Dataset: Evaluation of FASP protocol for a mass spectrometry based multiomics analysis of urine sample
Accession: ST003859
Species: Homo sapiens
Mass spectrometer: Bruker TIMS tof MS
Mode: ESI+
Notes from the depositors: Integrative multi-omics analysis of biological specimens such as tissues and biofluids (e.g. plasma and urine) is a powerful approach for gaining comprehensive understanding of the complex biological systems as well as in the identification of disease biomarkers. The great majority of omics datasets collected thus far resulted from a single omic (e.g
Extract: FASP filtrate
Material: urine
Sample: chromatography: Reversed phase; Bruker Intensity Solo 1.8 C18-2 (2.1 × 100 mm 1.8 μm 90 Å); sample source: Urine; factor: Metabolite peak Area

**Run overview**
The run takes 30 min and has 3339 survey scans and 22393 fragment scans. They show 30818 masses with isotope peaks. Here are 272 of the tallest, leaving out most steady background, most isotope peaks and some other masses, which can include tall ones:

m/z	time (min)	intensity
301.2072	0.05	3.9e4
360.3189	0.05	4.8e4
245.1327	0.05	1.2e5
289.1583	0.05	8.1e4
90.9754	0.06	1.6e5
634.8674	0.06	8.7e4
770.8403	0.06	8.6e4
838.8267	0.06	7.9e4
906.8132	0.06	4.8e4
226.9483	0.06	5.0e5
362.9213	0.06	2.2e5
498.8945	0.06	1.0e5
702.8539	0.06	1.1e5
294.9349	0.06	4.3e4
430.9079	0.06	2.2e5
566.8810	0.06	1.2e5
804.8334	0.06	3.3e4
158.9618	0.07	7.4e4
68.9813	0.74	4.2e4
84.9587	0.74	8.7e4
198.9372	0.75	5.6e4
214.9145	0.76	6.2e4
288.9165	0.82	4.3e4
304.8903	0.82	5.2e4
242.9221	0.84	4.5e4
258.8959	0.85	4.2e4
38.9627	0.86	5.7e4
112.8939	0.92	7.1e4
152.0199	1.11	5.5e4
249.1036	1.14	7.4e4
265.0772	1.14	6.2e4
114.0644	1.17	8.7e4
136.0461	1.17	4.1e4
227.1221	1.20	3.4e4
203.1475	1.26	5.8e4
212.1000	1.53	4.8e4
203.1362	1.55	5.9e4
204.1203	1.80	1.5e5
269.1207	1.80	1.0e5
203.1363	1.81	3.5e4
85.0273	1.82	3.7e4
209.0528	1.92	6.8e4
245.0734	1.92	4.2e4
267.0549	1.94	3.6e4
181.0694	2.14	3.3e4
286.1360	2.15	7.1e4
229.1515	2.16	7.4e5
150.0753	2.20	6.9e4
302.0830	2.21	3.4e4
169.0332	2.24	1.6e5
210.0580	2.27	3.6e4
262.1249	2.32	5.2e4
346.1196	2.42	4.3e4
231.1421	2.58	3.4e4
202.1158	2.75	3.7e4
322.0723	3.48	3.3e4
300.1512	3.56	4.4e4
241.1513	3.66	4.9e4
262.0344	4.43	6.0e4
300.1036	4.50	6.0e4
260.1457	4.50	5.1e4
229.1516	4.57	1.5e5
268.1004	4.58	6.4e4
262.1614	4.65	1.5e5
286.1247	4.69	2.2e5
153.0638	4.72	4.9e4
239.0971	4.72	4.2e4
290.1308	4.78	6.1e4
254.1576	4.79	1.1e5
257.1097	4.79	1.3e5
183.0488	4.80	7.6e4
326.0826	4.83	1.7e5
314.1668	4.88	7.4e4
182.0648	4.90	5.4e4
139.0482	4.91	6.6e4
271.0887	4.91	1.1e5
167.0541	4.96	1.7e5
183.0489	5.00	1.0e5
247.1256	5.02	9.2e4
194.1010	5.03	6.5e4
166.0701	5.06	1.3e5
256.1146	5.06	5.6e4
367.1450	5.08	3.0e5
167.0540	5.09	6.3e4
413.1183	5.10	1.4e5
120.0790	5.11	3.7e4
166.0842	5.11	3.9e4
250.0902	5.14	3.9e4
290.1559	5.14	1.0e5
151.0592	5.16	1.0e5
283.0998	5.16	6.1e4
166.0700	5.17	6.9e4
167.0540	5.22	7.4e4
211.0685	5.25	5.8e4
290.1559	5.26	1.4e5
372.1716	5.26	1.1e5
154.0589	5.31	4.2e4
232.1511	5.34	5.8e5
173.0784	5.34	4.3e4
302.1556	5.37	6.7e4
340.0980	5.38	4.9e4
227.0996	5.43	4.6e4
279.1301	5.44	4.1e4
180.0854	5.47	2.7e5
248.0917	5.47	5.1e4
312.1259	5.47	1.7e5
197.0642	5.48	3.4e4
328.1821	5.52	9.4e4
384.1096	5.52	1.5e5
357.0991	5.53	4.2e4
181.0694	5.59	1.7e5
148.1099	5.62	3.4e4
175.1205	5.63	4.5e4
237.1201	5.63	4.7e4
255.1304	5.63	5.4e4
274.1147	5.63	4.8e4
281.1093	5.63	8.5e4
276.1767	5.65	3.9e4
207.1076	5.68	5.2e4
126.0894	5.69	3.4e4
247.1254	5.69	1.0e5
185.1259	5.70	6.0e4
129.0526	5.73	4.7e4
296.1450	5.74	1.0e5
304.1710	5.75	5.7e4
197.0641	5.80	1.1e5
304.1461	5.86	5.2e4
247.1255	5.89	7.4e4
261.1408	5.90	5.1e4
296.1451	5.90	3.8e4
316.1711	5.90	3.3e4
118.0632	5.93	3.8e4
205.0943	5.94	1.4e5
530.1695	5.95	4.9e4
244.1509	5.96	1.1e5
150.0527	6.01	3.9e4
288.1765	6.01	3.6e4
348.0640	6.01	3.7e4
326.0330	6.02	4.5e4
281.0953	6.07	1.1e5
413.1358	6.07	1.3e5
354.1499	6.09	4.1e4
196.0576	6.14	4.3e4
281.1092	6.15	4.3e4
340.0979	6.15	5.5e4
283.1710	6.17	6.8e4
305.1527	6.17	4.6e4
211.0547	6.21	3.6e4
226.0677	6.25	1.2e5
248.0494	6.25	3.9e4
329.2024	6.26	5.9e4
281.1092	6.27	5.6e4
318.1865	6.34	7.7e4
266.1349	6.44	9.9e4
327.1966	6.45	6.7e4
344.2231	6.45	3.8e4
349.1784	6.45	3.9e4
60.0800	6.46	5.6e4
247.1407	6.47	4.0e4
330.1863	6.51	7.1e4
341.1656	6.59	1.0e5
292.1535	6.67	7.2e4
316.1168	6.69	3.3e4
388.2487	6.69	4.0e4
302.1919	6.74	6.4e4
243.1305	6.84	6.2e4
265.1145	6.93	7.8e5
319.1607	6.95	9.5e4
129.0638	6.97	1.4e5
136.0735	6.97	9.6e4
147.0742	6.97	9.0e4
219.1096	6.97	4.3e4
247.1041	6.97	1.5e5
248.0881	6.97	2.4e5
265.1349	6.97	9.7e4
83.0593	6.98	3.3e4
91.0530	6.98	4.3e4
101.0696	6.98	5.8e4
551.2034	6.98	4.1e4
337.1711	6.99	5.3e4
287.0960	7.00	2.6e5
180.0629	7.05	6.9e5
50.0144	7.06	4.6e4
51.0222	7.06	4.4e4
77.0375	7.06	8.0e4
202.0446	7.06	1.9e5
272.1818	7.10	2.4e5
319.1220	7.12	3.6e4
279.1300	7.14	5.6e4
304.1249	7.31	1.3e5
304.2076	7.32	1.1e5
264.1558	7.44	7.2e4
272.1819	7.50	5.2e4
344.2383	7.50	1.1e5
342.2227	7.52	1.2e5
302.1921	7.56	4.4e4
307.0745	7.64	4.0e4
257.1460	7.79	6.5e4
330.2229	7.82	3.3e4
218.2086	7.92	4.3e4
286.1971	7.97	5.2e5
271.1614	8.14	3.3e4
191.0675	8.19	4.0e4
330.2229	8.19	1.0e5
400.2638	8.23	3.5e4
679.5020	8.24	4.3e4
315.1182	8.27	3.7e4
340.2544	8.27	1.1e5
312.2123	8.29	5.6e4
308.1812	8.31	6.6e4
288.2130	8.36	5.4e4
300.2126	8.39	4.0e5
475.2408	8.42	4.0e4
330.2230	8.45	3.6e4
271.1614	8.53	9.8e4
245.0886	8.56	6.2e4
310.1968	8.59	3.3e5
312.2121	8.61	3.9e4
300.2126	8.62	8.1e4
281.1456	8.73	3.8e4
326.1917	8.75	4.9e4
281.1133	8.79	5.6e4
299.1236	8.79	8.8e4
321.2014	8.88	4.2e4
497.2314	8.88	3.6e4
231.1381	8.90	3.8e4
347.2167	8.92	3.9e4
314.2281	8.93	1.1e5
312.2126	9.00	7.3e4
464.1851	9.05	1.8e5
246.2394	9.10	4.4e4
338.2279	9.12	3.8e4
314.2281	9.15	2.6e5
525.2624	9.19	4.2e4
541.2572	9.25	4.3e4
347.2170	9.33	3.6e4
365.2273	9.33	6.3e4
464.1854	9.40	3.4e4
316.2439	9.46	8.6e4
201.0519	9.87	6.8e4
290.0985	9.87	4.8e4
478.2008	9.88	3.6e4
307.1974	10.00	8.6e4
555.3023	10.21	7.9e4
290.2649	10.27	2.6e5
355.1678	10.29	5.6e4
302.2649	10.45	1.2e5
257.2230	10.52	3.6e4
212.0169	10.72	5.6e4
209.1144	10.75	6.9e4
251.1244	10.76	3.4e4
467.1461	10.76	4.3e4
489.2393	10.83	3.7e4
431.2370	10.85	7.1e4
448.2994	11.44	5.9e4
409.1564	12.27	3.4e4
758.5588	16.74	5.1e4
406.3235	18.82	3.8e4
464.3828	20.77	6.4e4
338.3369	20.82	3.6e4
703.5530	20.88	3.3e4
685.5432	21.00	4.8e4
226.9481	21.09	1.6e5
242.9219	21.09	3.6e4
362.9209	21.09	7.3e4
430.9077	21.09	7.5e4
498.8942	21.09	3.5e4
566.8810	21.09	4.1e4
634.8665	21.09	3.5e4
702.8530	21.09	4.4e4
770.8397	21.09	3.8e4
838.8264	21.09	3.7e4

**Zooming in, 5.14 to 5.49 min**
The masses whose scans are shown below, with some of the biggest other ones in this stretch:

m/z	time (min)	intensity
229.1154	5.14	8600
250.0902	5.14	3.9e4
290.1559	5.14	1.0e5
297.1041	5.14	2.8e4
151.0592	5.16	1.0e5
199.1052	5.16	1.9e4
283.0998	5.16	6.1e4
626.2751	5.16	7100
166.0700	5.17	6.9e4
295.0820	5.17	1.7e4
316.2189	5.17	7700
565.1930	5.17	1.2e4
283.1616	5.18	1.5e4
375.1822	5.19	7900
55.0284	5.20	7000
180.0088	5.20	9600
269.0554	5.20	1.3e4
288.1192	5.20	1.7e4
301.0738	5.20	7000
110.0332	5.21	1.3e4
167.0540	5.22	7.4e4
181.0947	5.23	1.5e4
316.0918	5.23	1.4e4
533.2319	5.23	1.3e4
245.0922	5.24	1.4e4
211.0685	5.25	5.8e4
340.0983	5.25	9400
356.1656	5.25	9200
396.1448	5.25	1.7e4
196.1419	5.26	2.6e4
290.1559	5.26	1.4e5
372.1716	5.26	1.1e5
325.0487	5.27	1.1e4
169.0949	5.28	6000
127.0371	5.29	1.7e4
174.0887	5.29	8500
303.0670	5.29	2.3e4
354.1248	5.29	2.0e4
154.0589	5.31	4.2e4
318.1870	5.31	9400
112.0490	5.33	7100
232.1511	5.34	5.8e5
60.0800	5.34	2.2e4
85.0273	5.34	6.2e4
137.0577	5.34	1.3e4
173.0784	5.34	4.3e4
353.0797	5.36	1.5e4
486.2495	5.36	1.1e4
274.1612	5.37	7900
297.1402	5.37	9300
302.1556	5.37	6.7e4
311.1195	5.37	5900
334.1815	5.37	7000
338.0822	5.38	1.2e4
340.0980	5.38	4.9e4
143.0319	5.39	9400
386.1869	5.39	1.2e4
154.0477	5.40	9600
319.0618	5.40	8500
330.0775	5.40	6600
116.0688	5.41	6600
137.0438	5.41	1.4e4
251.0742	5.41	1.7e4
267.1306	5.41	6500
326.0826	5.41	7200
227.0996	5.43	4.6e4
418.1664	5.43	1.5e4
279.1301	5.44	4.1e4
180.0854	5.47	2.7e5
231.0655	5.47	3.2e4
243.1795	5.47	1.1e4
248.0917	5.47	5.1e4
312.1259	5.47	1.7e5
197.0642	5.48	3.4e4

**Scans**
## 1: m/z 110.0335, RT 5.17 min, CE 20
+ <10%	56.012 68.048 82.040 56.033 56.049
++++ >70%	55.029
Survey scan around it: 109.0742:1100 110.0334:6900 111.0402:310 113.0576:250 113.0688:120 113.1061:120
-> The ion is C4H4N3O+. May be an in-source fragment.
Peak assignments:
  m/z 55.029 C2H3N2+

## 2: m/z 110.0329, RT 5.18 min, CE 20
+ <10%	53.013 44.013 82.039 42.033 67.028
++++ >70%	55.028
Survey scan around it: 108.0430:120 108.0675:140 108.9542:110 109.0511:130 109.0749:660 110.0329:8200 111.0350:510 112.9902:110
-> Ion C4H4N3O+, likely [M+H]+ of C4H3N3O; structure open. This scan alone may not settle the call.
Peak assignments:
  m/z 44.013 CH2NO+
  m/z 53.013 C2HN2+
  m/z 55.028 C2H3N2+
  m/z 82.039 C3H4N3+
Structure candidates for C4H3N3O [M+H]+, most likely first:
  N=C1N=CC=NC1=O (in silico), p=0.07
  N=C1C=NC=NC1=O (in silico), p=0.03
  4-hydroxy-1H-imidazole-5-carbonitrile, N#Cc1[nH]cnc1O, p=0.03
  Imidazooxazole, C1=NC2=NCOC2=N1, p=0.03
  not listed, p=0.84

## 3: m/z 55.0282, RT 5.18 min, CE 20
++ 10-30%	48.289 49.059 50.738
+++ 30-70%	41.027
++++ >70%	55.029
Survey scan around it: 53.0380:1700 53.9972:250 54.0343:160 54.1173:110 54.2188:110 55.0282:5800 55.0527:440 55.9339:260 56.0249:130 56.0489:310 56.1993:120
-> Appears at about the same time as scan 2, whose fragments include this mass, so it may be a piece formed before the scan. Going by this scan only: The ion is C2H3N2+. May be an in-source fragment.

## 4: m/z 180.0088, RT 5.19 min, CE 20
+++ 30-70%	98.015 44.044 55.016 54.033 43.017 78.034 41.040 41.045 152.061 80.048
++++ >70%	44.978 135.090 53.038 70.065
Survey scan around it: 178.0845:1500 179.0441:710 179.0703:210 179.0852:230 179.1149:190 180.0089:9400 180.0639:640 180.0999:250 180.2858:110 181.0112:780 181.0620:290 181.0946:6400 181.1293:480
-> Small ions: 55.016 C3H3O+, 54.033 C3H4N+, 41.040 C3H5+.

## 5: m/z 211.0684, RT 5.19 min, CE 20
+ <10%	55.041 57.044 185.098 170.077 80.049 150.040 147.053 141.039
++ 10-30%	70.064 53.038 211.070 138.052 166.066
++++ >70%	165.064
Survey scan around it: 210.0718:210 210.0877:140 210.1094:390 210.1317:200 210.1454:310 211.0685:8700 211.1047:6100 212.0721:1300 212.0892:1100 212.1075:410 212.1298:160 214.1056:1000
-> Ion C9H11N2O4+, likely [M+H]+ of C9H10N2O4; structure open. Likely class: Carboxylic acids and derivatives.
Peak assignments:
  m/z 53.038 C4H5+
  m/z 57.044 C2H5N2+
  m/z 70.064 C4H8N+
  m/z 80.049 C5H6N+
  m/z 147.053 C8H7N2O+
  m/z 165.064 C8H9N2O2+
  m/z 211.070 C9H11N2O4+ (precursor)

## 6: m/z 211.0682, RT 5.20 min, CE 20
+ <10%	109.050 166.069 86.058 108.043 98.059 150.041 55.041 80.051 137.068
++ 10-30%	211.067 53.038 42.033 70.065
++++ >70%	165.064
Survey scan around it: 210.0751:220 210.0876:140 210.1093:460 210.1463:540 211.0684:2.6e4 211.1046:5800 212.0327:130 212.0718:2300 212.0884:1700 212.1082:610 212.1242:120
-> Ion C9H11N2O4+, likely [M+H]+ of C9H10N2O4; structure open. Likely class: Carboxylic acids and derivatives.
Peak assignments:
  m/z 42.033 C2H4N+
  m/z 53.038 C4H5+
  m/z 70.065 C4H8N+
  m/z 80.051 C5H6N+
  m/z 86.058 C4H8NO+
  m/z 98.059 C5H8NO+
  m/z 108.043 C6H6NO+
  m/z 165.064 C8H9N2O2+

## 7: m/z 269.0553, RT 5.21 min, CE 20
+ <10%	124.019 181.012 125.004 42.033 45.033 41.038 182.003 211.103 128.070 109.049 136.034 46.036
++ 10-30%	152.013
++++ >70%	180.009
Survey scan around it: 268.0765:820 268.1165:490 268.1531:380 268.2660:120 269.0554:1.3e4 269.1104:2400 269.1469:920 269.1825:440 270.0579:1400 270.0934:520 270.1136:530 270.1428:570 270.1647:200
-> Small ions: 45.033 C2H5O+, 42.033 C2H4N+.

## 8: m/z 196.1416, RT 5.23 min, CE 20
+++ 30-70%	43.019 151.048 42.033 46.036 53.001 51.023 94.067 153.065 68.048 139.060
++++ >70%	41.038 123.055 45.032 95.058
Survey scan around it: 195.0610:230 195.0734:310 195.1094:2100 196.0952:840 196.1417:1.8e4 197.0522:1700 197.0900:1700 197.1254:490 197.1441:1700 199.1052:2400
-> Small ions: 45.032 C2H5O+, 43.019 C2H3O+, 42.033 C2H4N+, 41.038 C3H5+. Tentative formulas, best first: C10H18N3O+ 0.13.

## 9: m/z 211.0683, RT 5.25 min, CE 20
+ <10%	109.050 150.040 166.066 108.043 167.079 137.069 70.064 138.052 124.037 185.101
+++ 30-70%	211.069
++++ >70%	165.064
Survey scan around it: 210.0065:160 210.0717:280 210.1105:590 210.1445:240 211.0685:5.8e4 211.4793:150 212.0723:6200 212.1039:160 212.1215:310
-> Ion C9H11N2O4+, likely [M+H]+ of C9H10N2O4; structure open. Likely class: Carboxylic acids and derivatives.
Peak assignments:
  m/z 108.043 C6H6NO+
  m/z 137.069 C7H9N2O+
  m/z 165.064 C8H9N2O2+
  m/z 167.079 C8H11N2O2+
  m/z 211.069 C9H11N2O4+ (precursor)
Structure candidates for C9H10N2O4 [M+H]+, most likely first:
  2-[(1-methyl-6-oxopyridine-3-carbonyl)amino]acetic acid, Cn1cc(C(=O)NCC(=O)O)ccc1=O, p=0.24
  not listed, p=0.76

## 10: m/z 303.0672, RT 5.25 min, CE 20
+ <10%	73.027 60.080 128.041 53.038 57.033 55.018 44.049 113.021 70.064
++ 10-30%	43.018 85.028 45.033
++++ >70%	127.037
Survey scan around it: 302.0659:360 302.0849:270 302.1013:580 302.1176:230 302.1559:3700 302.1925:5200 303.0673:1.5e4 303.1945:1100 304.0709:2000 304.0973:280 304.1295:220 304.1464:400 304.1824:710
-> Ion C12H15O9+, likely [M+H]+ of C12H14O9; structure open. Likely class: Organooxygen compounds.
Peak assignments:
  m/z 43.018 C2H3O+
  m/z 45.033 C2H5O+
  m/z 53.038 C4H5+
  m/z 55.018 C3H3O+
  m/z 57.033 C3H5O+
  m/z 73.027 C3H5O2+
  m/z 85.028 C4H5O2+
  m/z 127.037 C6H7O3+

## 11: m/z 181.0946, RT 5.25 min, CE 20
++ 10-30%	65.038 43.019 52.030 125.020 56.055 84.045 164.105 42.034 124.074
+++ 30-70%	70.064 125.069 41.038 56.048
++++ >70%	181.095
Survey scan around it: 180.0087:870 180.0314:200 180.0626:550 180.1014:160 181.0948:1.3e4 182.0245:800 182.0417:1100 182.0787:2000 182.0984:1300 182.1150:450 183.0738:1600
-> Ion formula probably C9H13N2O2+. This scan alone may not settle the call.
Peak assignments:
  m/z 41.038 C3H5+
  m/z 42.034 C2H4N+
  m/z 43.019 C2H3O+
  m/z 56.048 C3H6N+
  m/z 65.038 C5H5+
  m/z 70.064 C4H8N+
  m/z 84.045 C4H6NO+
  m/z 124.074 C7H10NO+
  m/z 125.069 C6H9N2O+
  m/z 181.095 C9H13N2O2+ (precursor)

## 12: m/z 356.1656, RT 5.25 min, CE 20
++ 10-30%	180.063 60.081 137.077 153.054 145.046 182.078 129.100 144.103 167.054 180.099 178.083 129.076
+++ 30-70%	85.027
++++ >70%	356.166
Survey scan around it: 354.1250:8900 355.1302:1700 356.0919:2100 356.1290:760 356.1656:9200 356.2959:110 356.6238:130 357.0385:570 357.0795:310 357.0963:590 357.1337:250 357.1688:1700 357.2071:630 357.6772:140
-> Ion formula probably C17H26NO7+. This scan alone may not settle the call.
Peak assignments:
  m/z 60.081 C3H10N+
  m/z 85.027 C4H5O2+
  m/z 153.054 C8H9O3+
  m/z 167.054 C5H11O6+
  m/z 180.063 C9H10NO3+
  m/z 180.099 C10H14NO2+
  m/z 356.166 C17H26NO7+ (precursor)

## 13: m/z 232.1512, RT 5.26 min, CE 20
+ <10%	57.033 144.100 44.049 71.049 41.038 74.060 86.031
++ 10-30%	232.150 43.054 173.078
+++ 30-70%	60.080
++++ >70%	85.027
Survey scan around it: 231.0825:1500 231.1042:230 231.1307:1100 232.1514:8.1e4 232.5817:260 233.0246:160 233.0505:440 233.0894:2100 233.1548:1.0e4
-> The ion is C11H22NO4+.
Peak assignments:
  m/z 41.038 C3H5+
  m/z 43.054 C3H7+
  m/z 44.049 C2H6N+
  m/z 57.033 C3H5O+
  m/z 60.080 C3H10N+
  m/z 71.049 C4H7O+
  m/z 85.027 C4H5O2+
  m/z 144.100 C7H14NO2+
  m/z 173.078 C8H13O4+

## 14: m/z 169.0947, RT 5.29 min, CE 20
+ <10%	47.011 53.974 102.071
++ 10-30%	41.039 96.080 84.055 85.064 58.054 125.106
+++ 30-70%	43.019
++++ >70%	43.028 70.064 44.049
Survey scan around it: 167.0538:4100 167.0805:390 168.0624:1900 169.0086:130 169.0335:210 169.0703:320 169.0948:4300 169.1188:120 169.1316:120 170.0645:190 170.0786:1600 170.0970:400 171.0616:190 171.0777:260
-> Tentatively Cyclo(-Ala-Pro), CC1N=C(O)C2CCCN2C1=O (C8H12N2O2, [M+H]+). Likely class: Carboxylic acids and derivatives. This scan alone may not settle the call.
Peak assignments:
  m/z 41.039 C3H5+
  m/z 43.019 C2H3O+
  m/z 44.049 C2H6N+
  m/z 70.064 C4H8N+
  m/z 85.064 C5H9O+
  m/z 96.080 C6H10N+
  m/z 125.106 C7H13N2+
Structure candidates for C8H12N2O2 [M+H]+, most likely first:
  Cyclo(-Ala-Pro), CC1N=C(O)C2CCCN2C1=O, p=0.61
  not listed, p=0.39

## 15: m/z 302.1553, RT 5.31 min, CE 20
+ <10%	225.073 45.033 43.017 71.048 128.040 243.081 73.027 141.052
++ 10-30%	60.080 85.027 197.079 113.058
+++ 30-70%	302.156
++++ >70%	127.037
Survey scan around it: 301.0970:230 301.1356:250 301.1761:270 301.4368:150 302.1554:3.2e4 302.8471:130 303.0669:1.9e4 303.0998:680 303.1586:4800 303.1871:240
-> Ion C14H24NO6+, likely [M+H]+ of C14H23NO6; structure open. Likely class: Fatty Acyls.
Peak assignments:
  m/z 43.017 C2H3O+
  m/z 45.033 C2H5O+
  m/z 60.080 C3H10N+
  m/z 71.048 C4H7O+
  m/z 73.027 C3H5O2+
  m/z 85.027 C4H5O2+
  m/z 113.058 C6H9O2+
  m/z 127.037 C6H7O3+
  m/z 141.052 C7H9O3+
  m/z 197.079 C10H13O4+
  m/z 225.073 C11H13O5+
  m/z 302.156 C14H24NO6+ (precursor)

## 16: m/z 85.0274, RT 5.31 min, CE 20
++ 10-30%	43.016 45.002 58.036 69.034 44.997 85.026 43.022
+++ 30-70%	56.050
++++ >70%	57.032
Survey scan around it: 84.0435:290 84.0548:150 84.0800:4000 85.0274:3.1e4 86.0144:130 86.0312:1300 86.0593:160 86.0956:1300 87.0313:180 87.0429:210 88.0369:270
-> Appears at about the same time as scan 15, which has this ion among its fragments, so it may be a piece formed before the scan. From this scan alone: The ion is C4H5O2+. May be an in-source fragment.
Peak assignments:
  m/z 43.016 C2H3O+
  m/z 44.997 CHO2+
  m/z 57.032 C3H5O+
  m/z 85.026 C4H5O2+ (precursor)

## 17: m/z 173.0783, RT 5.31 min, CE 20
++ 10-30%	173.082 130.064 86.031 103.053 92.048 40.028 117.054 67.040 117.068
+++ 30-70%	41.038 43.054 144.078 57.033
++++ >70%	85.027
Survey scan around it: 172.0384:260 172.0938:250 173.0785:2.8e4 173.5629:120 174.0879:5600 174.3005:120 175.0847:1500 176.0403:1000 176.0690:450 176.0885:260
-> Appears at about the same time as scan 13, whose fragments include this mass, so it may be a piece formed before the scan. From this scan alone: The ion is C8H13O4+. May be an in-source fragment.
Peak assignments:
  m/z 41.038 C3H5+
  m/z 43.054 C3H7+
  m/z 57.033 C3H5O+
  m/z 85.027 C4H5O2+
  m/z 117.054 C5H9O3+
  m/z 173.082 C8H13O4+ (precursor)

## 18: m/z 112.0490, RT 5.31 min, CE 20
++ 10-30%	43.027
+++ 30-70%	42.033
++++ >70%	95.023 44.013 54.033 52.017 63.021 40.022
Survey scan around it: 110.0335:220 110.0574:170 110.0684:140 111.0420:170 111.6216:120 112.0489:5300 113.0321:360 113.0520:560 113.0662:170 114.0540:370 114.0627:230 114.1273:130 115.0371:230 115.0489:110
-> The ion is C4H6N3O+.
Peak assignments:
  m/z 42.033 C2H4N+
  m/z 44.013 CH2NO+
  m/z 52.017 C3H2N+
  m/z 54.033 C3H4N+
  m/z 95.023 C4H3N2O+

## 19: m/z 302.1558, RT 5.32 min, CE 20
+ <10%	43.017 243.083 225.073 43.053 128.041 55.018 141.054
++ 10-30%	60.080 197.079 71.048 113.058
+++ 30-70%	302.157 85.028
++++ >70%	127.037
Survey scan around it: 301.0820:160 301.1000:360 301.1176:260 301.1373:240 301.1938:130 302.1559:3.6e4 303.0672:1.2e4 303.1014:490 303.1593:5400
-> Ion C14H24NO6+, likely [M+H]+ of C14H23NO6; structure open. Likely class: Fatty Acyls.
Peak assignments:
  m/z 43.017 C2H3O+
  m/z 43.053 C3H7+
  m/z 55.018 C3H3O+
  m/z 60.080 C3H10N+
  m/z 71.048 C4H7O+
  m/z 85.028 C4H5O2+
  m/z 113.058 C6H9O2+
  m/z 127.037 C6H7O3+
  m/z 141.054 C7H9O3+
  m/z 197.079 C10H13O4+
  m/z 225.073 C11H13O5+
  m/z 243.083 C11H15O6+
  m/z 302.157 C14H24NO6+ (precursor)

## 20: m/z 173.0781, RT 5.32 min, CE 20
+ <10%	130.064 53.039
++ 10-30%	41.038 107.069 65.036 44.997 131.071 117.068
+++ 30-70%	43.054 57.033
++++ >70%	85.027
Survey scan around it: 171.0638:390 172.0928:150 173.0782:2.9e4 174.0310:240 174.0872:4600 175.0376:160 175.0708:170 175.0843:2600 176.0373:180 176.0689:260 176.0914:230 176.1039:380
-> Elutes with scan 13, which has this ion among its fragments, so it may be a piece formed before the scan. Going by this scan only: The ion is C8H13O4+. May be an in-source fragment.
Peak assignments:
  m/z 41.038 C3H5+
  m/z 43.054 C3H7+
  m/z 44.997 CHO2+
  m/z 53.039 C4H5+
  m/z 57.033 C3H5O+
  m/z 85.027 C4H5O2+
  m/z 107.069 C4H11O3+
  m/z 131.071 C6H11O3+

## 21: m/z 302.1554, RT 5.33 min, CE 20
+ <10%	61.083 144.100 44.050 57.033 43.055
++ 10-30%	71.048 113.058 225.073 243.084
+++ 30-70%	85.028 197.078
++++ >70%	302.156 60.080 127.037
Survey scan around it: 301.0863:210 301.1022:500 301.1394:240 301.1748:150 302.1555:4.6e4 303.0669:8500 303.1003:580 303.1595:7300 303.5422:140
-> Ion C14H24NO6+, likely [M+H]+ of C14H23NO6; structure open. Likely class: Fatty Acyls.
Peak assignments:
  m/z 43.055 C3H7+
  m/z 44.050 C2H6N+
  m/z 57.033 C3H5O+
  m/z 60.080 C3H10N+
  m/z 71.048 C4H7O+
  m/z 85.028 C4H5O2+
  m/z 113.058 C6H9O2+
  m/z 127.037 C6H7O3+
  m/z 144.100 C7H14NO2+
  m/z 197.078 C10H13O4+
  m/z 225.073 C11H13O5+
  m/z 243.084 C11H15O6+
  m/z 302.156 C14H24NO6+ (precursor)

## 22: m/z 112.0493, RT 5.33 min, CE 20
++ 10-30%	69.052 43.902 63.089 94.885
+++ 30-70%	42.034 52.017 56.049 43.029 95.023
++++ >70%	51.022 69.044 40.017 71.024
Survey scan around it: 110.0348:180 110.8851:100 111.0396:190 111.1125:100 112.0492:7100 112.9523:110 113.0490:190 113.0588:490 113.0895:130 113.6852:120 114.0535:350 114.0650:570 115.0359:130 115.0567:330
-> The ion is C4H6N3O+. Likely class: Diazines.
Peak assignments:
  m/z 40.017 C2H2N+
  m/z 42.034 C2H4N+
  m/z 52.017 C3H2N+
  m/z 56.049 C3H6N+
  m/z 69.044 C3H5N2+
  m/z 71.024 C2H3N2O+
  m/z 95.023 C4H3N2O+

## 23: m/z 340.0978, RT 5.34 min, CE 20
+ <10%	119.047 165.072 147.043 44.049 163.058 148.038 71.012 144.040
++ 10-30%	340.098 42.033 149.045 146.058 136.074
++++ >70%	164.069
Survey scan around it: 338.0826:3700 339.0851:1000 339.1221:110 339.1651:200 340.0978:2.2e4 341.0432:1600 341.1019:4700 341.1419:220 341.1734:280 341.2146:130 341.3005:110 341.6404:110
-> Ion C15H18NO8+, likely [M+H]+ of C15H17NO8; structure open. Likely class: Organooxygen compounds.
Peak assignments:
  m/z 42.033 C2H4N+
  m/z 44.049 C2H6N+
  m/z 119.047 C8H7O+
  m/z 136.074 C8H10NO+
  m/z 146.058 C9H8NO+
  m/z 147.043 C9H7O2+
  m/z 149.045 C5H9O5+
  m/z 164.069 C9H10NO2+
  m/z 340.098 C15H18NO8+ (precursor)

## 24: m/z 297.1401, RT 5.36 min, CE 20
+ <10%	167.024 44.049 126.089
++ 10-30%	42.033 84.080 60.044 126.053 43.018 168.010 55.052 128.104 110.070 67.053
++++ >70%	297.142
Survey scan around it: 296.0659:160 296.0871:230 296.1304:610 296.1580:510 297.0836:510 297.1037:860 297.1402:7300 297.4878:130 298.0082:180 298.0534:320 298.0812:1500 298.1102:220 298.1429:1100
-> Small ions: 84.080 C5H10N+, 60.044 C2H6NO+, 55.052 C4H7+, 44.049 C2H6N+, 43.018 C2H3O+, 42.033 C2H4N+. Often a marker: 84.080 (lysine or pipecolate immonium); isomers are possible.

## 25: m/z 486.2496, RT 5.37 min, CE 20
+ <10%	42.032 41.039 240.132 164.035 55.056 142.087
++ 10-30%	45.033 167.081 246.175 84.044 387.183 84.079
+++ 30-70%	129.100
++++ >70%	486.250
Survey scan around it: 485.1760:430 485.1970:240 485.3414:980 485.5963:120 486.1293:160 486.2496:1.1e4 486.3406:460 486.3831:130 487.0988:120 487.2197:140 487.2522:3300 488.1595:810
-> Ion formula probably C21H36N5O8+. This scan alone may not settle the call.
Peak assignments:
  m/z 41.039 C3H5+
  m/z 42.032 C2H4N+
  m/z 45.033 C2H5O+
  m/z 84.044 C4H6NO+
  m/z 84.079 C5H10N+
  m/z 142.087 C7H12NO2+
  m/z 167.081 C8H11N2O2+
  m/z 240.132 C11H18N3O3+
  m/z 387.183 C16H27N4O7+
  m/z 486.250 C21H36N5O8+ (precursor)

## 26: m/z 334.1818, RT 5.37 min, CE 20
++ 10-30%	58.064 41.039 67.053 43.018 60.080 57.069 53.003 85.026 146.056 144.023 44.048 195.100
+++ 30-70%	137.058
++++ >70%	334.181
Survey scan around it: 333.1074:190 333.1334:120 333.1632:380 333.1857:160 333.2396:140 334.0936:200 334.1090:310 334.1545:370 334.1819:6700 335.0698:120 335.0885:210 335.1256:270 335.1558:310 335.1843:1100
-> Ion formula probably C15H28NO7+. This spectrum alone may not be enough to confirm it.
Peak assignments:
  m/z 41.039 C3H5+
  m/z 43.018 C2H3O+
  m/z 53.003 C3HO+
  m/z 57.069 C4H9+
  m/z 67.053 C5H7+
  m/z 137.058 C8H9O2+
  m/z 334.181 C15H28NO7+ (precursor)

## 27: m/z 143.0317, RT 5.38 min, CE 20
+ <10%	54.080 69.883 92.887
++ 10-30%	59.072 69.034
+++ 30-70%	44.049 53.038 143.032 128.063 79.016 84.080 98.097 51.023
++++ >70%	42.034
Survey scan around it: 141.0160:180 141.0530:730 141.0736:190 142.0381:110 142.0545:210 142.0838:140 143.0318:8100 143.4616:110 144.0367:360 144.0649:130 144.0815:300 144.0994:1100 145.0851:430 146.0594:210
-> Precursor loses CH2O2 + H2O to 79.016.

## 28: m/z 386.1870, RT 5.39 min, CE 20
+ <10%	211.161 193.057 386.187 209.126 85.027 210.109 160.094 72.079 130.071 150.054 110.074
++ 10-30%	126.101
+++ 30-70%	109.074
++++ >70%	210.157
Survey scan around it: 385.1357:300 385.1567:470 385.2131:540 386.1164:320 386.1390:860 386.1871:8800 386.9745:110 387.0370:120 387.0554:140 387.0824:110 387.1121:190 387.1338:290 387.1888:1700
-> Precursor loses C6H8O6 to 210.157. Small ions: 72.079 C4H10N+.

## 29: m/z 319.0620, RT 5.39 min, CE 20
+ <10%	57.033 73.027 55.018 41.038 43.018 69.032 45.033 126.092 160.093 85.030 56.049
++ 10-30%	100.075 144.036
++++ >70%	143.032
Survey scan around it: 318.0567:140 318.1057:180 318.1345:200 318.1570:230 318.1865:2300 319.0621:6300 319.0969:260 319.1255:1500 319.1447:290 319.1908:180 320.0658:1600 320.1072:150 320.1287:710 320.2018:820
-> Ion C12H15O10+, likely [M+H]+ of C12H14O10; structure open.
Peak assignments:
  m/z 41.038 C3H5+
  m/z 43.018 C2H3O+
  m/z 55.018 C3H3O+
  m/z 57.033 C3H5O+
  m/z 69.032 C4H5O+
  m/z 73.027 C3H5O2+
  m/z 143.032 C6H7O4+

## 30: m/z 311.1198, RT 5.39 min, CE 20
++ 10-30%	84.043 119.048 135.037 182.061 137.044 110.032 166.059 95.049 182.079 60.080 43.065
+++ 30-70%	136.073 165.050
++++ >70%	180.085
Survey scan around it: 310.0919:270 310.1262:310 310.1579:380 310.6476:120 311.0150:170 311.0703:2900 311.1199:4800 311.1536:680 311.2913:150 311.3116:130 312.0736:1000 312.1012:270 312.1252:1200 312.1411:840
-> Ion formula probably C12H20N2NaO6+. This spectrum alone may not be enough to confirm it. The spectrum may be mixed.
Peak assignments:
  m/z 60.080 C3H10N+
  m/z 95.049 C6H7O+
  m/z 119.048 C8H7O+
  m/z 137.044 C4H9O5+
  m/z 180.085 C6H14NO5+
  m/z 182.079 C7H13NNaO3+
Structure candidates for C12H20N2O6 [M+Na]+, most likely first:
  CC(=O)NC(CCC(=O)NC(C(=O)O)C(C)C)C(=O)O (in silico), p=0.12
  CCCC(NC(=O)CCC(NC(C)=O)C(=O)O)C(=O)O, p=0.05
  not listed, p=0.83

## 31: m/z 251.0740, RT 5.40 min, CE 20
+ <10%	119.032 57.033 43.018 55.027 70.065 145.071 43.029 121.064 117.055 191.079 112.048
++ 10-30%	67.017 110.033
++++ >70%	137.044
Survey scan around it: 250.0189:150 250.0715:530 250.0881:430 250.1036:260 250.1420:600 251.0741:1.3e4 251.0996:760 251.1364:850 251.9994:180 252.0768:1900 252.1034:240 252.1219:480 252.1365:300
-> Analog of Inosine (O=c1[nH]cnc2c1ncn2C1OC(CO)C(O)C1O); mass difference -18.0106, -H2O. Ion formula C10H11N4O4+. The scaffold is a hypothesis.
Peak assignments:
  m/z 43.018 C2H3O+
  m/z 57.033 C3H5O+
  m/z 67.017 C4H3O+
  m/z 110.033 C4H4N3O+
  m/z 137.044 C5H5N4O+

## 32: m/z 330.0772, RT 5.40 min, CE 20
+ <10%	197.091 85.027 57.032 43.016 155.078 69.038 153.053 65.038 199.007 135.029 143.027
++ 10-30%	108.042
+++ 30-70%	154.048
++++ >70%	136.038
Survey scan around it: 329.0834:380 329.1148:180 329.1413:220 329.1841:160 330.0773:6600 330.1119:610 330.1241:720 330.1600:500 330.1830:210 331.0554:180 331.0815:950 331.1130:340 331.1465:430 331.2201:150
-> Ion formula probably C13H16NO9+. This scan alone may not settle the call.
Peak assignments:
  m/z 43.016 C2H3O+
  m/z 57.032 C3H5O+
  m/z 65.038 C5H5+
  m/z 85.027 C4H5O2+
  m/z 108.042 C6H6NO+
  m/z 136.038 C7H6NO2+
  m/z 153.053 C8H9O3+
  m/z 154.048 C7H8NO3+

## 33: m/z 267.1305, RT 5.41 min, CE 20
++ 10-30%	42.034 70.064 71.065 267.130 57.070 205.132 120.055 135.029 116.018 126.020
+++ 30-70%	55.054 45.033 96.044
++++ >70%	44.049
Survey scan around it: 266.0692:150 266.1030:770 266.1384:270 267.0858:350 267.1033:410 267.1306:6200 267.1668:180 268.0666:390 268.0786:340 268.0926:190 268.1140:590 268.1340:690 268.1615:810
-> Small ions: 70.064 C4H8N+, 57.070 C4H9+, 55.054 C4H7+, 45.033 C2H5O+, 44.049 C2H6N+, 42.034 C2H4N+. Often a marker: 70.064 (proline immonium); isomers are possible. Tentative formulas, best first: C13H19N2O4+ 0.18.

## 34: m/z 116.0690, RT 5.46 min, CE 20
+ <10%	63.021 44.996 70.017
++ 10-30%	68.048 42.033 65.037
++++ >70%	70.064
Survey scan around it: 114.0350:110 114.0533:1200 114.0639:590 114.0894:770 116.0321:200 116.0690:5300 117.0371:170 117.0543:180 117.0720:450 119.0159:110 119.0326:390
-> The ion is C5H10NO2+. Likely class: Carboxylic acids and derivatives. May be an in-source fragment.
Peak assignments:
  m/z 42.033 C2H4N+
  m/z 44.996 CHO2+
  m/z 63.021 C5H3+
  m/z 68.048 C4H6N+
  m/z 70.064 C4H8N+

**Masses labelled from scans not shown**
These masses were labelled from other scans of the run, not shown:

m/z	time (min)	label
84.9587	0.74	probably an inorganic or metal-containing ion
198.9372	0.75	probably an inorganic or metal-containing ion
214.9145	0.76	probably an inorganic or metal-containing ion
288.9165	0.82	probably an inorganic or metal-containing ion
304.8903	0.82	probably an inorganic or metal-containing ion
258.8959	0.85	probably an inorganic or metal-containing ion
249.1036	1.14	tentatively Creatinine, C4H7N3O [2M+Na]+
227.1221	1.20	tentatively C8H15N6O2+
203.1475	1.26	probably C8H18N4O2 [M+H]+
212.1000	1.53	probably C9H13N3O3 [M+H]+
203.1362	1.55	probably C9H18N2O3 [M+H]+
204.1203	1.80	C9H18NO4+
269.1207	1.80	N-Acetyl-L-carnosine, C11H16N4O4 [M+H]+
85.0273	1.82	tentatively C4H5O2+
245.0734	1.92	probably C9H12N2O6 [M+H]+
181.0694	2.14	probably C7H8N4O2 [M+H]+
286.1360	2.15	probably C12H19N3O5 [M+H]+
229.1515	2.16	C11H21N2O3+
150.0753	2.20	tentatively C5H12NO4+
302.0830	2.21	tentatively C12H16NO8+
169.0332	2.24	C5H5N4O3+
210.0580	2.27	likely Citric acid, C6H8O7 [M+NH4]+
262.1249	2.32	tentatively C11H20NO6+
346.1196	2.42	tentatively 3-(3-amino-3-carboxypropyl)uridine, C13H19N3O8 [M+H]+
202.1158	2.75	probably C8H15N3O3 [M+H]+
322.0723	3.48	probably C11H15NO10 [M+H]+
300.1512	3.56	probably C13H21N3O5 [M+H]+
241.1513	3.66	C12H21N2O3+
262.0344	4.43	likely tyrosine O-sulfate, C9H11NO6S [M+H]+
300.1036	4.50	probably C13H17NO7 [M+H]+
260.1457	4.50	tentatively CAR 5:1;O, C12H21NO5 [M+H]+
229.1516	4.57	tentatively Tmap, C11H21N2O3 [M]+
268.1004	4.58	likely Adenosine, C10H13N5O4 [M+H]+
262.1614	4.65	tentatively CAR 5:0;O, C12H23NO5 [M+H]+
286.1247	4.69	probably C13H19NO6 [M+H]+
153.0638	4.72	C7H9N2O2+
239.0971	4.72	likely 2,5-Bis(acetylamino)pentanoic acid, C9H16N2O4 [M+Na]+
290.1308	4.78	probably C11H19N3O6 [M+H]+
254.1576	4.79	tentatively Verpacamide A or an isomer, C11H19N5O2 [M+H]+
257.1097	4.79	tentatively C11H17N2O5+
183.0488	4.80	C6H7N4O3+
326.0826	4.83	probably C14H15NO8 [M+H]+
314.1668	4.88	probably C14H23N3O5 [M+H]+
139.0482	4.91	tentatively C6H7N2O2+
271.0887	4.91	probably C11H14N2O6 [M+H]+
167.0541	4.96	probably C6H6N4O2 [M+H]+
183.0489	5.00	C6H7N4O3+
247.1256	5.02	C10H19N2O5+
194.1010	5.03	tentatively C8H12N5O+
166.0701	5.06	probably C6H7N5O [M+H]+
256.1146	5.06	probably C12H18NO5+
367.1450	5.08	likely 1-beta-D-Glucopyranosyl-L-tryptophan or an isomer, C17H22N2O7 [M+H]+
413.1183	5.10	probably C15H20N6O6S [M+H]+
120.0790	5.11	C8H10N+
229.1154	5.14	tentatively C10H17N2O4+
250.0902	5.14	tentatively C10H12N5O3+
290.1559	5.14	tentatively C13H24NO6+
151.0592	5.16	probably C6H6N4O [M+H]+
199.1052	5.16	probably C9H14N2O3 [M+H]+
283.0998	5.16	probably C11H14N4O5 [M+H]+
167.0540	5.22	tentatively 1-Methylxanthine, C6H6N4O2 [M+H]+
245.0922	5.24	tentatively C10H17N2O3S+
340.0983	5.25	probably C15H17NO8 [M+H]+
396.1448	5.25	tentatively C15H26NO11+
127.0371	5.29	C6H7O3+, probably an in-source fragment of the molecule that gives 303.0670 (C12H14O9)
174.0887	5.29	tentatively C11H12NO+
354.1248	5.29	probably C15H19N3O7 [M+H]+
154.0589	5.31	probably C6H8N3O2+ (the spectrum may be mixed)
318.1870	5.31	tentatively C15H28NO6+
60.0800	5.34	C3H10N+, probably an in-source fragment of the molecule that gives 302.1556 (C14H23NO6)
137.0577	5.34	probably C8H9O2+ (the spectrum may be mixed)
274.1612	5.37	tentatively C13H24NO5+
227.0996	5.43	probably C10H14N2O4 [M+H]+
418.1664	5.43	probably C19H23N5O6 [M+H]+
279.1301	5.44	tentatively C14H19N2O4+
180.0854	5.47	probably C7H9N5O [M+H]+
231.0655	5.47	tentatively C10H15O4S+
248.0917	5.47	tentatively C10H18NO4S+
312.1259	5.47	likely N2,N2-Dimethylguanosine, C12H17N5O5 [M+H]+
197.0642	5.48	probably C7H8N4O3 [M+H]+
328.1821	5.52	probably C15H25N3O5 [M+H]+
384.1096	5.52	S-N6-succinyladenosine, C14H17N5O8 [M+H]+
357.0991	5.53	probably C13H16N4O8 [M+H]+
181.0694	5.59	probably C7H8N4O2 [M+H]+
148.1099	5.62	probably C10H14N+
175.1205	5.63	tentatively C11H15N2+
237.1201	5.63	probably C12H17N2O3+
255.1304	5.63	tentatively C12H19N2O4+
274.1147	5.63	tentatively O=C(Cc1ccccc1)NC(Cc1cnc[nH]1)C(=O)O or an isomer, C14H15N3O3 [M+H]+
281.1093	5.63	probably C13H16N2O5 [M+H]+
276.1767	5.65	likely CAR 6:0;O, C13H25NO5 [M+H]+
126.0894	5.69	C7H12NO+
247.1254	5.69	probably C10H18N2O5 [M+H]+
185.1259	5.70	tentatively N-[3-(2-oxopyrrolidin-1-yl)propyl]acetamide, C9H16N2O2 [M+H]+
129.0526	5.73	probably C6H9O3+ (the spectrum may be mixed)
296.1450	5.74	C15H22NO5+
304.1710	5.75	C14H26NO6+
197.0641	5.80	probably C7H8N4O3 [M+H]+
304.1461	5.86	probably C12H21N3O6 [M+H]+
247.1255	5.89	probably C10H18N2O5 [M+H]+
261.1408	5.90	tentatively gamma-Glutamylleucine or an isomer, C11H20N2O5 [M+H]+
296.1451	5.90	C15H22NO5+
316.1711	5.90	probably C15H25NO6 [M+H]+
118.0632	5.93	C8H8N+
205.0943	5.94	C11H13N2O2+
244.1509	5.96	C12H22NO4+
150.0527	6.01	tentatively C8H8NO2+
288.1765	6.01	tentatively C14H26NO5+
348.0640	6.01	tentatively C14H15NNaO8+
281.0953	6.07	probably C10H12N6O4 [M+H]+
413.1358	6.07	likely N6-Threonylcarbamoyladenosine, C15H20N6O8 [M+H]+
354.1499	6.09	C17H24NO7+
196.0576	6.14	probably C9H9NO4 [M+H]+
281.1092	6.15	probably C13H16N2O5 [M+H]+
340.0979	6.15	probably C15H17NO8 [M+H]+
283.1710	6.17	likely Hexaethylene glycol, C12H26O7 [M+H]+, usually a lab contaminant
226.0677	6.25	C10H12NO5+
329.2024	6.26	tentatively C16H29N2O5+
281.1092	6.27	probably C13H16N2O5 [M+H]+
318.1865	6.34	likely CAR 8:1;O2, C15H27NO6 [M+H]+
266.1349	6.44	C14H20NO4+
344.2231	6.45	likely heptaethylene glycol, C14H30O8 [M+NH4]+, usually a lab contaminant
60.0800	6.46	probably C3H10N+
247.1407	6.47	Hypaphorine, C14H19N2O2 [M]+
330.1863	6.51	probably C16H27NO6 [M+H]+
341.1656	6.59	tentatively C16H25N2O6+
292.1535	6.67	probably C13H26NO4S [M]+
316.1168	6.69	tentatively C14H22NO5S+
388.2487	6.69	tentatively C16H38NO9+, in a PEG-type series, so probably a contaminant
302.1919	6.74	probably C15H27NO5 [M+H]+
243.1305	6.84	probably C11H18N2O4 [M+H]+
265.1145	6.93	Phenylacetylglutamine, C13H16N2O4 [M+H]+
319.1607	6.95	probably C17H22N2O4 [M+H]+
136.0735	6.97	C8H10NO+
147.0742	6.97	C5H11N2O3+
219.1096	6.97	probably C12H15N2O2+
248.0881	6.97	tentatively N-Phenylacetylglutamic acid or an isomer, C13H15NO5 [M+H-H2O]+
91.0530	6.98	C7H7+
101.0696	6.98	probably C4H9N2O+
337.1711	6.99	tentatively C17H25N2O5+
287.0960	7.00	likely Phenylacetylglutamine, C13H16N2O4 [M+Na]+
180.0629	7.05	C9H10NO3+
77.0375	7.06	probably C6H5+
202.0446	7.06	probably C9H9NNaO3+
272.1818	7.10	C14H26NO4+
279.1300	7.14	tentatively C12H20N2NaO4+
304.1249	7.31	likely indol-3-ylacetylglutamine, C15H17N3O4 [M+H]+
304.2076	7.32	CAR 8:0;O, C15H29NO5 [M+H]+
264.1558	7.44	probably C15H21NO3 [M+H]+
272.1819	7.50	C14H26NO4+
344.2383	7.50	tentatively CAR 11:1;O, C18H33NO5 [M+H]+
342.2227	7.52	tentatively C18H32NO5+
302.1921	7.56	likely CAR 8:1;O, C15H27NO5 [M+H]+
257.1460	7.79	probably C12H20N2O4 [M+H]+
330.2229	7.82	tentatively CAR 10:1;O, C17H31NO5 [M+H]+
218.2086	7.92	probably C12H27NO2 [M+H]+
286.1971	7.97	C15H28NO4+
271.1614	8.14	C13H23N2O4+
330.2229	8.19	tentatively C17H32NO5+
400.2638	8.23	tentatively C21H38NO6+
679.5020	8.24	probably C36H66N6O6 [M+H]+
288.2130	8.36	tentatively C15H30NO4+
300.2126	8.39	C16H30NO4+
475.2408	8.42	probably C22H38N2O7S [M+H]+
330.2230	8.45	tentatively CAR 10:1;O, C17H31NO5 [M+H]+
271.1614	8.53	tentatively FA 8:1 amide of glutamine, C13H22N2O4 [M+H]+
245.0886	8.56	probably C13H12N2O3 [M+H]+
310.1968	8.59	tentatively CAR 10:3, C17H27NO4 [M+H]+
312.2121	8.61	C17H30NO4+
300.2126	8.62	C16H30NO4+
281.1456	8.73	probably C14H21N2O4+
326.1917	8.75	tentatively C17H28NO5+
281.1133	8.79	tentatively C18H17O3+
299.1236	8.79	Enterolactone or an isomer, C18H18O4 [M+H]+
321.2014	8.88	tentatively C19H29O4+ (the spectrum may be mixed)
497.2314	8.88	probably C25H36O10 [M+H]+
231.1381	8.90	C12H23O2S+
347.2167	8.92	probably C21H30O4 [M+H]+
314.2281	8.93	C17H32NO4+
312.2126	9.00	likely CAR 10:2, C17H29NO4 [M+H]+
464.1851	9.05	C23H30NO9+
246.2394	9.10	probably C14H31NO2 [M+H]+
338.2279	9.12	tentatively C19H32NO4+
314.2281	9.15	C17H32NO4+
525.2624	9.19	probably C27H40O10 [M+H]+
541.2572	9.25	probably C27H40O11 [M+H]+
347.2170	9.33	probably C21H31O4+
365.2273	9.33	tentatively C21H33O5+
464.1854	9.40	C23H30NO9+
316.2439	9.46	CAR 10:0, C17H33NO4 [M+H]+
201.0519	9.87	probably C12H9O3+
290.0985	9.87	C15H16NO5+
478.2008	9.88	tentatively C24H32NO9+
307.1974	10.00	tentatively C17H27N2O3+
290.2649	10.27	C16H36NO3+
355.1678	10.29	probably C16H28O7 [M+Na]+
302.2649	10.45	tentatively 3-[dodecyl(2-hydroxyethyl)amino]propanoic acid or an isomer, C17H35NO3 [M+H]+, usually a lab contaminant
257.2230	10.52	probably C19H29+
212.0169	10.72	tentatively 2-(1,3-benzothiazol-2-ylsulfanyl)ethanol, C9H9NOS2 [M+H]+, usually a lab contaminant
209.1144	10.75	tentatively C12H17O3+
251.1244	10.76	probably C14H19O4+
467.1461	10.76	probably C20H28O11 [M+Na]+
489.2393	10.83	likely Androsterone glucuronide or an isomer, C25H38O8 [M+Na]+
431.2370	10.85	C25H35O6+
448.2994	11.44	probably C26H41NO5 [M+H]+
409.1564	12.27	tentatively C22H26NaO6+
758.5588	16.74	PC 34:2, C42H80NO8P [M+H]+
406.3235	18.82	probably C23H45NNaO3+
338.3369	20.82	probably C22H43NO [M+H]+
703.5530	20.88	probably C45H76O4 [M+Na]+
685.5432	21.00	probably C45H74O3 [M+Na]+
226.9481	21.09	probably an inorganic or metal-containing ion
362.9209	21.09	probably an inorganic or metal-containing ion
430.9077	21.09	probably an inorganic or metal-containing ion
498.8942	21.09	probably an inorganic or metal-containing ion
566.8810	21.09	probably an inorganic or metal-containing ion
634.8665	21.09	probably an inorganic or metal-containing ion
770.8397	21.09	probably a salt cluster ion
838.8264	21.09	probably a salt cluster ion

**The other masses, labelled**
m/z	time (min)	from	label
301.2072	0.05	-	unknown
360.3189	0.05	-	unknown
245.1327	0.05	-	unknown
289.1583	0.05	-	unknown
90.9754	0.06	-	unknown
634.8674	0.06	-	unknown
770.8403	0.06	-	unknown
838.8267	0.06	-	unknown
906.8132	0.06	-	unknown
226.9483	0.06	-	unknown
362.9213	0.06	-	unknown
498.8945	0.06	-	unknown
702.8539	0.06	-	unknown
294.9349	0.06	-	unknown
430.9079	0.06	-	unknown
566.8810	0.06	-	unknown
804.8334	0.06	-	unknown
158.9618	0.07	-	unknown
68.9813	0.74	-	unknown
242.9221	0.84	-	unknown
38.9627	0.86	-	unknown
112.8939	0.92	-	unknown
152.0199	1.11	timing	probably [M+K]+ of the molecule that gives 249.1036 (tentatively Creatinine)
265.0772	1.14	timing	probably [2M+K]+ of the molecule that gives 249.1036 (tentatively Creatinine)
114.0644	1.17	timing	probably [M+H]+ of the molecule that gives 249.1036 (tentatively Creatinine)
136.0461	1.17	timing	probably [M+Na]+ of the molecule that gives 249.1036 (tentatively Creatinine)
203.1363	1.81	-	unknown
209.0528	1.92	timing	probably [M+H-2H2O]+ of the molecule that gives 245.0734 (C9H12N2O6)
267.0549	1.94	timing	probably [M+Na]+ of the molecule that gives 245.0734 (C9H12N2O6)
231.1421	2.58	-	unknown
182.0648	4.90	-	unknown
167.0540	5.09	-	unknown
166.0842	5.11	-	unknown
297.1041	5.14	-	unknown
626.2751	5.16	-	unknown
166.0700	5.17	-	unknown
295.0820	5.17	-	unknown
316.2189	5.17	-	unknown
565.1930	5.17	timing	probably [2M+H]+ of the molecule that gives 283.0998 (C11H14N4O5)
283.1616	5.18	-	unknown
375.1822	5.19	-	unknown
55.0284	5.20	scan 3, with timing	C2H3N2+, probably an in-source fragment of the molecule that gives 110.0332 (C4H3N3O)
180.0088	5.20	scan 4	unknown
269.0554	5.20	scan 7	unknown
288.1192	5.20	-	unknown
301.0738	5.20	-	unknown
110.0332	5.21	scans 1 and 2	probably C4H3N3O [M+H]+
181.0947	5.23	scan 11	tentatively C9H13N2O2+
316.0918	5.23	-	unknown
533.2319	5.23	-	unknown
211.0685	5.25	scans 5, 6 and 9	probably C9H10N2O4 [M+H]+
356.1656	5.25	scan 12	tentatively C17H26NO7+
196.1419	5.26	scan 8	unknown
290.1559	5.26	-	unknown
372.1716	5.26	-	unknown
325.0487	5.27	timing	probably [M+Na]+ of the molecule that gives 303.0670 (C12H14O9)
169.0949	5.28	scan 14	tentatively Cyclo(-Ala-Pro), C8H12N2O2 [M+H]+
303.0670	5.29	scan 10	probably C12H14O9 [M+H]+
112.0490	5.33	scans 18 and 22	C4H6N3O+
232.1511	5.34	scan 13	C11H22NO4+
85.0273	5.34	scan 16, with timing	C4H5O2+, probably an in-source fragment of the molecule that gives 302.1556 (C14H23NO6)
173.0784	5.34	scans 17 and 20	C8H13O4+
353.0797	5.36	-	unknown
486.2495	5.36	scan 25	tentatively C21H36N5O8+
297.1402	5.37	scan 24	unknown
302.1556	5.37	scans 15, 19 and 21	probably C14H23NO6 [M+H]+
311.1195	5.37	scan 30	tentatively C12H20N2NaO6+ (the spectrum may be mixed)
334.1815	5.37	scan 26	tentatively C15H28NO7+
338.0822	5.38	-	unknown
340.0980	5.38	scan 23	probably C15H17NO8 [M+H]+
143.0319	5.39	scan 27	unknown
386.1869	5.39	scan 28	unknown
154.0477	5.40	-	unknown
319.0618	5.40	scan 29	probably C12H14O10 [M+H]+
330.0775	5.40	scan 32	tentatively C13H16NO9+
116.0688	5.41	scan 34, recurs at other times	C5H10NO2+ (perhaps background, or a peak's tail)
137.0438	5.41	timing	probably an in-source fragment of the molecule that gives 251.0742 (C10H11N4O4+)
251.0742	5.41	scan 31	C10H11N4O4+
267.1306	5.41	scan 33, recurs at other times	unknown (perhaps background, or a peak's tail)
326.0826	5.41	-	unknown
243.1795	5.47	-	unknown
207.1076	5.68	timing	probably [M+Na]+ of the molecule that gives 185.1259 (tentatively N-[3-(2-oxopyrrolidin-1-yl)propyl]acetamide)
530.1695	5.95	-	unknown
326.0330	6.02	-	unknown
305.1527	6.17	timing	probably [M+Na]+ of the molecule that gives 283.1710 (likely Hexaethylene glycol), usually a lab contaminant
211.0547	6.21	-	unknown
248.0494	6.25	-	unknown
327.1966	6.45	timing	probably [M+H]+ of the molecule that gives 344.2231 (likely heptaethylene glycol), usually a lab contaminant
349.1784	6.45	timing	probably [M+Na]+ of the molecule that gives 344.2231 (likely heptaethylene glycol), usually a lab contaminant
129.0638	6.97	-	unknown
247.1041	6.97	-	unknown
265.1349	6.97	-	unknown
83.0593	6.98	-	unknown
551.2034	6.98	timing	probably [2M+Na]+ of the molecule that gives 287.0960 (likely Phenylacetylglutamine)
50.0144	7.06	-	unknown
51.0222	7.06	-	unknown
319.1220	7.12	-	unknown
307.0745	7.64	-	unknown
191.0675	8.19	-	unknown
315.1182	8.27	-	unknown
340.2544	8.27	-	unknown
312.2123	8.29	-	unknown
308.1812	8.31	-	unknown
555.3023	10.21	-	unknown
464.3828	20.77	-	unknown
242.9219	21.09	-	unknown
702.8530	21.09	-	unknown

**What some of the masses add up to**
- At 1.14 min, 5 masses probably come from one molecule, tentatively Creatinine (C4H7N3O): 249.1036 [2M+Na]+, 114.0644 [M+H]+, 136.0461 [M+Na]+, 152.0199 [M+K]+ and 265.0772 [2M+K]+.
- At 1.92 min, 3 masses probably come from one molecule, C9H12N2O6: 245.0734 [M+H]+, 267.0549 [M+Na]+ and 209.0528 [M+H-2H2O]+.
- At 5.16 min, 2 masses probably come from one molecule, C11H14N4O5: 283.0998 [M+H]+ and 565.1930 [2M+H]+.
- At 5.21 min, 2 masses probably come from one molecule, C4H3N3O: 110.0332 [M+H]+ and 55.0284 fragment.
- At 5.29 min, 3 masses probably come from one molecule, C12H14O9: 303.0670 [M+H]+, 325.0487 [M+Na]+ and 127.0371 fragment.
- At 5.37 min, 3 masses probably come from one molecule, C14H23NO6: 302.1556 [M+H]+, 60.0800 fragment and 85.0273 fragment.
- At 5.70 min, 2 masses probably come from one molecule, tentatively N-[3-(2-oxopyrrolidin-1-yl)propyl]acetamide (C9H16N2O2): 185.1259 [M+H]+ and 207.1076 [M+Na]+.
- At 6.17 min, 2 masses probably come from one molecule, likely Hexaethylene glycol (C12H26O7), usually a lab contaminant: 283.1710 [M+H]+ and 305.1527 [M+Na]+.
- At 6.45 min, 3 masses probably come from one molecule, likely heptaethylene glycol (C14H30O8), usually a lab contaminant: 344.2231 [M+NH4]+, 327.1966 [M+H]+ and 349.1784 [M+Na]+.
- At 7.00 min, 2 masses probably come from one molecule, likely Phenylacetylglutamine (C13H16N2O4): 287.0960 [M+Na]+ and 551.2034 [2M+Na]+.